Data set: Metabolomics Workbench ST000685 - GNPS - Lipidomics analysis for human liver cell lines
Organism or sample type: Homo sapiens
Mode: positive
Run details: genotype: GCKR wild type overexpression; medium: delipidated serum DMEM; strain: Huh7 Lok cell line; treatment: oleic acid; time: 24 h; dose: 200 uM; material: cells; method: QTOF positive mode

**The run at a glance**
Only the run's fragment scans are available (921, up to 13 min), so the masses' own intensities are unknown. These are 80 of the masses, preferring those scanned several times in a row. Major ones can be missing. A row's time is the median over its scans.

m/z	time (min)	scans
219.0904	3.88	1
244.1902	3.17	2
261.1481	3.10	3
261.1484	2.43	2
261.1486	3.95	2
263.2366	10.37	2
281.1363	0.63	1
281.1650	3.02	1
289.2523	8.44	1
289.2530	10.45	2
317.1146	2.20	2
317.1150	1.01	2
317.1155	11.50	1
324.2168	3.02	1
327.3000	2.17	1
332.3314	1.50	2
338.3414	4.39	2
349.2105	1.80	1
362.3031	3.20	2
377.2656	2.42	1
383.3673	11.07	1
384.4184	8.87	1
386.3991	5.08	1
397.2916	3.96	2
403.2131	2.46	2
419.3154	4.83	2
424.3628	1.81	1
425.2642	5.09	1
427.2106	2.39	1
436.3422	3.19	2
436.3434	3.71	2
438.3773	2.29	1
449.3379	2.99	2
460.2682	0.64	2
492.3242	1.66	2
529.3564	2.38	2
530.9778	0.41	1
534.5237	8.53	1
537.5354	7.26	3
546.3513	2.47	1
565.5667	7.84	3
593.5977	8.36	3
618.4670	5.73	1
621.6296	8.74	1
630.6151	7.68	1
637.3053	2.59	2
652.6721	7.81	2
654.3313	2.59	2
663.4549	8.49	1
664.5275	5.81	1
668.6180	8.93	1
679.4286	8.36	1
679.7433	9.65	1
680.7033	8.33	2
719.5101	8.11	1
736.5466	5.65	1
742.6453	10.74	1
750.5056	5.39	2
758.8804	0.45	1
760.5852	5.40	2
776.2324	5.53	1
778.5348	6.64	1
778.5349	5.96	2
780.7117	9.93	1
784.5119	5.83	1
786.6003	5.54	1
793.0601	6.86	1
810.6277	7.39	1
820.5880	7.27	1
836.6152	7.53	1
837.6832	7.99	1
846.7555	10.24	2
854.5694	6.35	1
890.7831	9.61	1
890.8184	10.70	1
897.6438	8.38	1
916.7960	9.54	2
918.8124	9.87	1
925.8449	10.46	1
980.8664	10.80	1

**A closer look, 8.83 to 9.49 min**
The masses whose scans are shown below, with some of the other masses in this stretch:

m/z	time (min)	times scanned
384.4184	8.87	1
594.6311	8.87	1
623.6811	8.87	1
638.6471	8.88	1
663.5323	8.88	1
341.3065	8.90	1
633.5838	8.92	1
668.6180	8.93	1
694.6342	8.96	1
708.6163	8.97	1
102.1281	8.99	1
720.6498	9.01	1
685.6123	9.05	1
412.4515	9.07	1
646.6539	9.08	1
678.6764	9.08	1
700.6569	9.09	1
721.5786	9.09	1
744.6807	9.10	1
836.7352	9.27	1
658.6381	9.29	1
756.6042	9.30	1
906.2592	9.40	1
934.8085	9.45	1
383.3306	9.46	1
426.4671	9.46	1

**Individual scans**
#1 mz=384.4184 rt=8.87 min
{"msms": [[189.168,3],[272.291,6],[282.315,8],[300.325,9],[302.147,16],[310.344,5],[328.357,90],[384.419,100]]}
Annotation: The ion is C25H54NO+.
Annotated peaks:
  282.315 C19H40N+
  300.325 C19H42NO+
  310.344 C21H44N+
  328.357 C21H46NO+
  384.419 C25H54NO+ (precursor)

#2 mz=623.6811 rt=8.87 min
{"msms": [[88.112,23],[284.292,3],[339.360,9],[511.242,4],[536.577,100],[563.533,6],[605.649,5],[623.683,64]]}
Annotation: Small ions: 88.112 C5H14N+. Ranked ion formulas (unconfirmed): C41H87N2O+ 0.45. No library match.

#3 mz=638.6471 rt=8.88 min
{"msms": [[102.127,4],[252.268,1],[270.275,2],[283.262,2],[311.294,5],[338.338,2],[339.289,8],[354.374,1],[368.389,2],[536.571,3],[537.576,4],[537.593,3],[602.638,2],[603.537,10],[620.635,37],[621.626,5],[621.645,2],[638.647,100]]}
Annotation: C41H84NO3+; most likely C41H83NO3 as [M+H]+. No structure assigned. Class: Sphingolipids.
Annotated peaks:
  102.127 C6H16N+
  283.262 C18H35O2+
  311.294 C20H39O2+
  339.289 C21H39O3+
  368.389 C24H50NO+
  537.593 C37H77O+
  620.635 C41H82NO2+
  638.647 C41H84NO3+ (precursor)

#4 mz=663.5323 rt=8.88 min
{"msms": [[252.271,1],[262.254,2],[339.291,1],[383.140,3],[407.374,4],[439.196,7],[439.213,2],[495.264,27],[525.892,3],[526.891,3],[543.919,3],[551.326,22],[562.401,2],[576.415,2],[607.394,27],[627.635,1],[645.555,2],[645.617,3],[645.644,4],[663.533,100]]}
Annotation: Ion formula probably C39H76KO5+. This ion alone may not settle the call.

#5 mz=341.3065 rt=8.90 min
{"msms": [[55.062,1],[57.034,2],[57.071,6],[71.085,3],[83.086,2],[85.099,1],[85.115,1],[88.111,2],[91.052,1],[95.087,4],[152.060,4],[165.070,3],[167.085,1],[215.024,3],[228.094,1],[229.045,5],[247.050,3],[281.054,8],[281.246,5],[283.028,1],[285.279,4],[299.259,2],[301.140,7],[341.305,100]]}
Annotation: Ion formula probably C21H41O3+.

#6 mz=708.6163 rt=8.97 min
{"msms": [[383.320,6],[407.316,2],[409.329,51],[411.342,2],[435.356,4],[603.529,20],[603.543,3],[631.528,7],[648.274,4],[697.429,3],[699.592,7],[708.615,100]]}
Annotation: Ion formula probably C43H82NO6+.
Annotated peaks:
  407.316 C25H43O4+
  409.329 C25H45O4+
  603.529 C39H71O4+
  631.528 C40H71O5+
  708.615 C43H82NO6+ (precursor)

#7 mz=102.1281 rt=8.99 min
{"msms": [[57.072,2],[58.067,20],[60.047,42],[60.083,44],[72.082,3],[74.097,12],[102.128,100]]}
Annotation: Ion formula probably C6H16N+.

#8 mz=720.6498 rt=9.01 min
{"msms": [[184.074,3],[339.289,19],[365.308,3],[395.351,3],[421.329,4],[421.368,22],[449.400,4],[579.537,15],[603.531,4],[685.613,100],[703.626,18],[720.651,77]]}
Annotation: Lipid: DG 18:1_24:2 (C45H82O5, [M+NH4]+).
Annotated peaks:
  339.289 C21H39O3+
  421.368 C27H49O3+
  579.537 C37H71O4+
  603.531 C39H71O4+
  685.613 C45H81O4+
  703.626 C45H83O5+
  720.651 C45H86NO5+ (precursor)

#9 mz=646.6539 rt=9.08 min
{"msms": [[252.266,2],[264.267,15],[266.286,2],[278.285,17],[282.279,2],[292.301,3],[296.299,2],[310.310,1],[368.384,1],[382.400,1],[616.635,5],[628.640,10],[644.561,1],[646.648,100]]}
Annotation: [M+H-H2O]+ of Cer 43:1;O2, C43H85NO3 (rule-based lipid annotation).
Annotated peaks:
  252.266 C17H34N+
  264.267 C18H34N+
  278.285 C19H36N+
  282.279 C18H36NO+
  292.301 C20H38N+
  310.310 C20H40NO+
  616.635 C42H82NO+
  628.640 C43H82NO+
  646.648 C43H84NO2+ (precursor)

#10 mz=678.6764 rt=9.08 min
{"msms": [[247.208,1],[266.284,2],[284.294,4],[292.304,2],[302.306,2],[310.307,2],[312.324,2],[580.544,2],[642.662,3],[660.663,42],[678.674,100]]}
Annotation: C44H88NO3+; most likely C44H87NO3 as [M+H]+. No structure assigned. Class: Sphingolipids.
Annotated peaks:
  266.284 C18H36N+
  284.294 C18H38NO+
  302.306 C18H40NO2+
  310.307 C20H40NO+
  660.663 C44H86NO2+
  678.674 C44H88NO3+ (precursor)

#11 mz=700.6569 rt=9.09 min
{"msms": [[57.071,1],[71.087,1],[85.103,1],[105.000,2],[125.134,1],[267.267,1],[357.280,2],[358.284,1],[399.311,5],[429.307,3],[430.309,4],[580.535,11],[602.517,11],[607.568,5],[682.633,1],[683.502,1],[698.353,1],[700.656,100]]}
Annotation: Elutes with scan 10, and together they fit one molecule, C44H87NO3, as [M+H]+ there and [M+Na]+ here. That would make the ion C44H87NNaO3+.

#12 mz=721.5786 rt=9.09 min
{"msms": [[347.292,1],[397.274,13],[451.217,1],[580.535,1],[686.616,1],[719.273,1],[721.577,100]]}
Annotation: [M+Na]+ of C45H78O5; a weak lead is CCCCCCCCCC=CCCCCCCCCCC(=O)OC1CCC2(C)C(CCC3C2CC(O)C2(C)C(C(C)CCC(=O)O)CCC32)C1 or something close to it.
Annotated peaks:
  397.274 C26H37O3+
  721.577 C45H78NaO5+ (precursor)

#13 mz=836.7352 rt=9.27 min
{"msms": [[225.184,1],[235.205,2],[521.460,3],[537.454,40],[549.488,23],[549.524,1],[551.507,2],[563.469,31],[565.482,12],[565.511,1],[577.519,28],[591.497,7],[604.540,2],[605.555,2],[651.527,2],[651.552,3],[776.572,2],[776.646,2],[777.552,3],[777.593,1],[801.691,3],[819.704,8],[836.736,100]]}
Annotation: C51H98NO7+; most likely C51H94O7 as [M+NH4]+. No structure assigned.
Annotated peaks:
  537.454 C33H61O5+
  549.488 C35H65O4+
  551.507 C35H67O4+
  563.469 C35H63O5+
  565.482 C35H65O5+
  577.519 C37H69O4+
  591.497 C37H67O5+
  651.552 C40H75O6+
  801.691 C51H93O6+
  819.704 C51H95O7+
  836.736 C51H98NO7+ (precursor)

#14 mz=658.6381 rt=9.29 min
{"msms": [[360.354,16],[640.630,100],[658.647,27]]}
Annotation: Reads as inorganic or metal-containing ion. A better scan would help confirm this.

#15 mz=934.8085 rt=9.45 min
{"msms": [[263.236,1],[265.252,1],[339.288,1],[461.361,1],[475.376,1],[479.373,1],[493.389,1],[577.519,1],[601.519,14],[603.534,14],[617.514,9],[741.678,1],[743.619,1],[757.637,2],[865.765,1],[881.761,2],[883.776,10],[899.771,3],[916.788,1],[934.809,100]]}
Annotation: C57H108NO8+; most likely C57H104O8 as [M+NH4]+. No structure assigned. A better scan would help confirm this.
Annotated peaks:
  263.236 C18H31O+
  339.288 C21H39O3+
  461.361 C29H49O4+
  475.376 C30H51O4+
  479.373 C29H51O5+
  493.389 C30H53O5+
  577.519 C37H69O4+
  601.519 C39H69O4+
  603.534 C39H71O4+
  617.514 C39H69O5+
  881.761 C57H101O6+
  899.771 C57H103O7+
  916.788 C57H106NO7+
  934.809 C57H108NO8+ (precursor)

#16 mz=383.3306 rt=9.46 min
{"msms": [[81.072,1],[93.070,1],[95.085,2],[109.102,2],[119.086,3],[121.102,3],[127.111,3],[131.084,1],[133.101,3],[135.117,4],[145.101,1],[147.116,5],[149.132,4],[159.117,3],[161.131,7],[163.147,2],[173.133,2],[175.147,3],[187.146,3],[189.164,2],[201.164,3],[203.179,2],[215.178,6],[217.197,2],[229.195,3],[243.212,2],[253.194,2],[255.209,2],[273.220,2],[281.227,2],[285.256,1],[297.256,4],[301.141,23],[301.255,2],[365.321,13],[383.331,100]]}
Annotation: The ion is C27H43O+. Class: Steroids and steroid derivatives.
Annotated peaks:
  93.070 C7H9+
  95.085 C7H11+
  119.086 C9H11+
  121.102 C9H13+
  127.111 C8H15O+
  131.084 C10H11+
  133.101 C10H13+
  135.117 C10H15+
  145.101 C11H13+
  147.116 C11H15+
  149.132 C11H17+
  159.117 C12H15+
  161.131 C12H17+
  163.147 C12H19+
  173.133 C13H17+
  175.147 C13H19+
  189.164 C14H21+
  201.164 C15H21+
  203.179 C15H23+
  215.178 C16H23+
  229.195 C17H25+
  243.212 C18H27+
  253.194 C19H25+
  255.209 C19H27+
  273.220 C19H29O+
  281.227 C21H29+
  285.256 C21H33+
  297.256 C22H33+
  365.321 C27H41+
  383.331 C27H43O+ (precursor)
Ranked candidates:
  24-oxocholesterol (LMST01010133), CC(C)C(=O)CCC(C)C1CCC2C3CC=C4CC(O)CCC4(C)C3CCC12C as [M+H-H2O]+: 0.47
  CC(C)C(=O)CCC(C)C1CCC2C3CC=C4C=CCCC4(C)C3CCC12C as [M+H]+: 0.08
  CCCC(=O)CCC(C)C1CCC2C3CC=C4CC(O)CCC4(C)C3CCC12C as [M+H-H2O]+: 0.07
  CC(C)C(=O)CCC(C)C1CCC2C3CC=C4CCCC(O)C4(C)C3CCC12C as [M+H-H2O]+: 0.06
  none of these: 0.32

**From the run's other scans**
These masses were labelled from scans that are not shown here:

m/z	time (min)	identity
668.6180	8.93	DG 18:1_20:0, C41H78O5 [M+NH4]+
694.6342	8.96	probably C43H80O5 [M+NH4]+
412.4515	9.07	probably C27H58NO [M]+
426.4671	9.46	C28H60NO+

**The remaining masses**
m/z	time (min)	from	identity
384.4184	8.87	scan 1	C25H54NO+
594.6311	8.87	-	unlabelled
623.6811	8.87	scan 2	unlabelled
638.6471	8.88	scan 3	probably C41H83NO3 [M+H]+
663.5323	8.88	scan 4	tentatively C39H76KO5+
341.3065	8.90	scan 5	tentatively C21H41O3+
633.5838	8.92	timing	probably [M+H-H2O]+ of the molecule that gives 668.6180 (DG 18:1_20:0)
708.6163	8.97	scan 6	tentatively C43H82NO6+
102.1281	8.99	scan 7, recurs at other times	tentatively C6H16N+ (perhaps background, or a peak's tail)
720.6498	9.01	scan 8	DG 18:1_24:2, C45H82O5 [M+NH4]+
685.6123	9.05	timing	probably [M+H-H2O]+ of the molecule that gives 720.6498 (DG 18:1_24:2)
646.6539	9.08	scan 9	Cer 43:1;O2, C43H85NO3 [M+H-H2O]+
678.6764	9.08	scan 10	probably C44H87NO3 [M+H]+
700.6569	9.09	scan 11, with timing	probably [M+Na]+ of the molecule that gives 678.6764 (C44H87NO3)
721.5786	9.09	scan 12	tentatively CCCCCCCCCC=CCCCCCCCCCC(=O)OC1CCC2(C)C(CCC3C2CC(O)C2(C)C(C(C)CCC(=O)O)CCC32)C1 or an isomer, C45H78O5 [M+Na]+
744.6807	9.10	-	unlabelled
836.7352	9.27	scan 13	probably C51H94O7 [M+NH4]+
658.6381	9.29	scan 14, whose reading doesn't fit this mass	unlabelled
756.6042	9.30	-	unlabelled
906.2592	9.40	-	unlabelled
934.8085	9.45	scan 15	probably C57H104O8 [M+NH4]+
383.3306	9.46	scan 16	C27H43O+

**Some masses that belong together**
- At 8.93 min, 2 masses probably come from one molecule, DG 18:1_20:0 (C41H78O5): 668.6180 [M+NH4]+ and 633.5838 [M+H-H2O]+.
- At 9.01 min, 2 masses probably come from one molecule, DG 18:1_24:2 (C45H82O5): 720.6498 [M+NH4]+ and 685.6123 [M+H-H2O]+.
- At 9.08 min, 2 masses probably come from one molecule, C44H87NO3: 678.6764 [M+H]+ and 700.6569 [M+Na]+.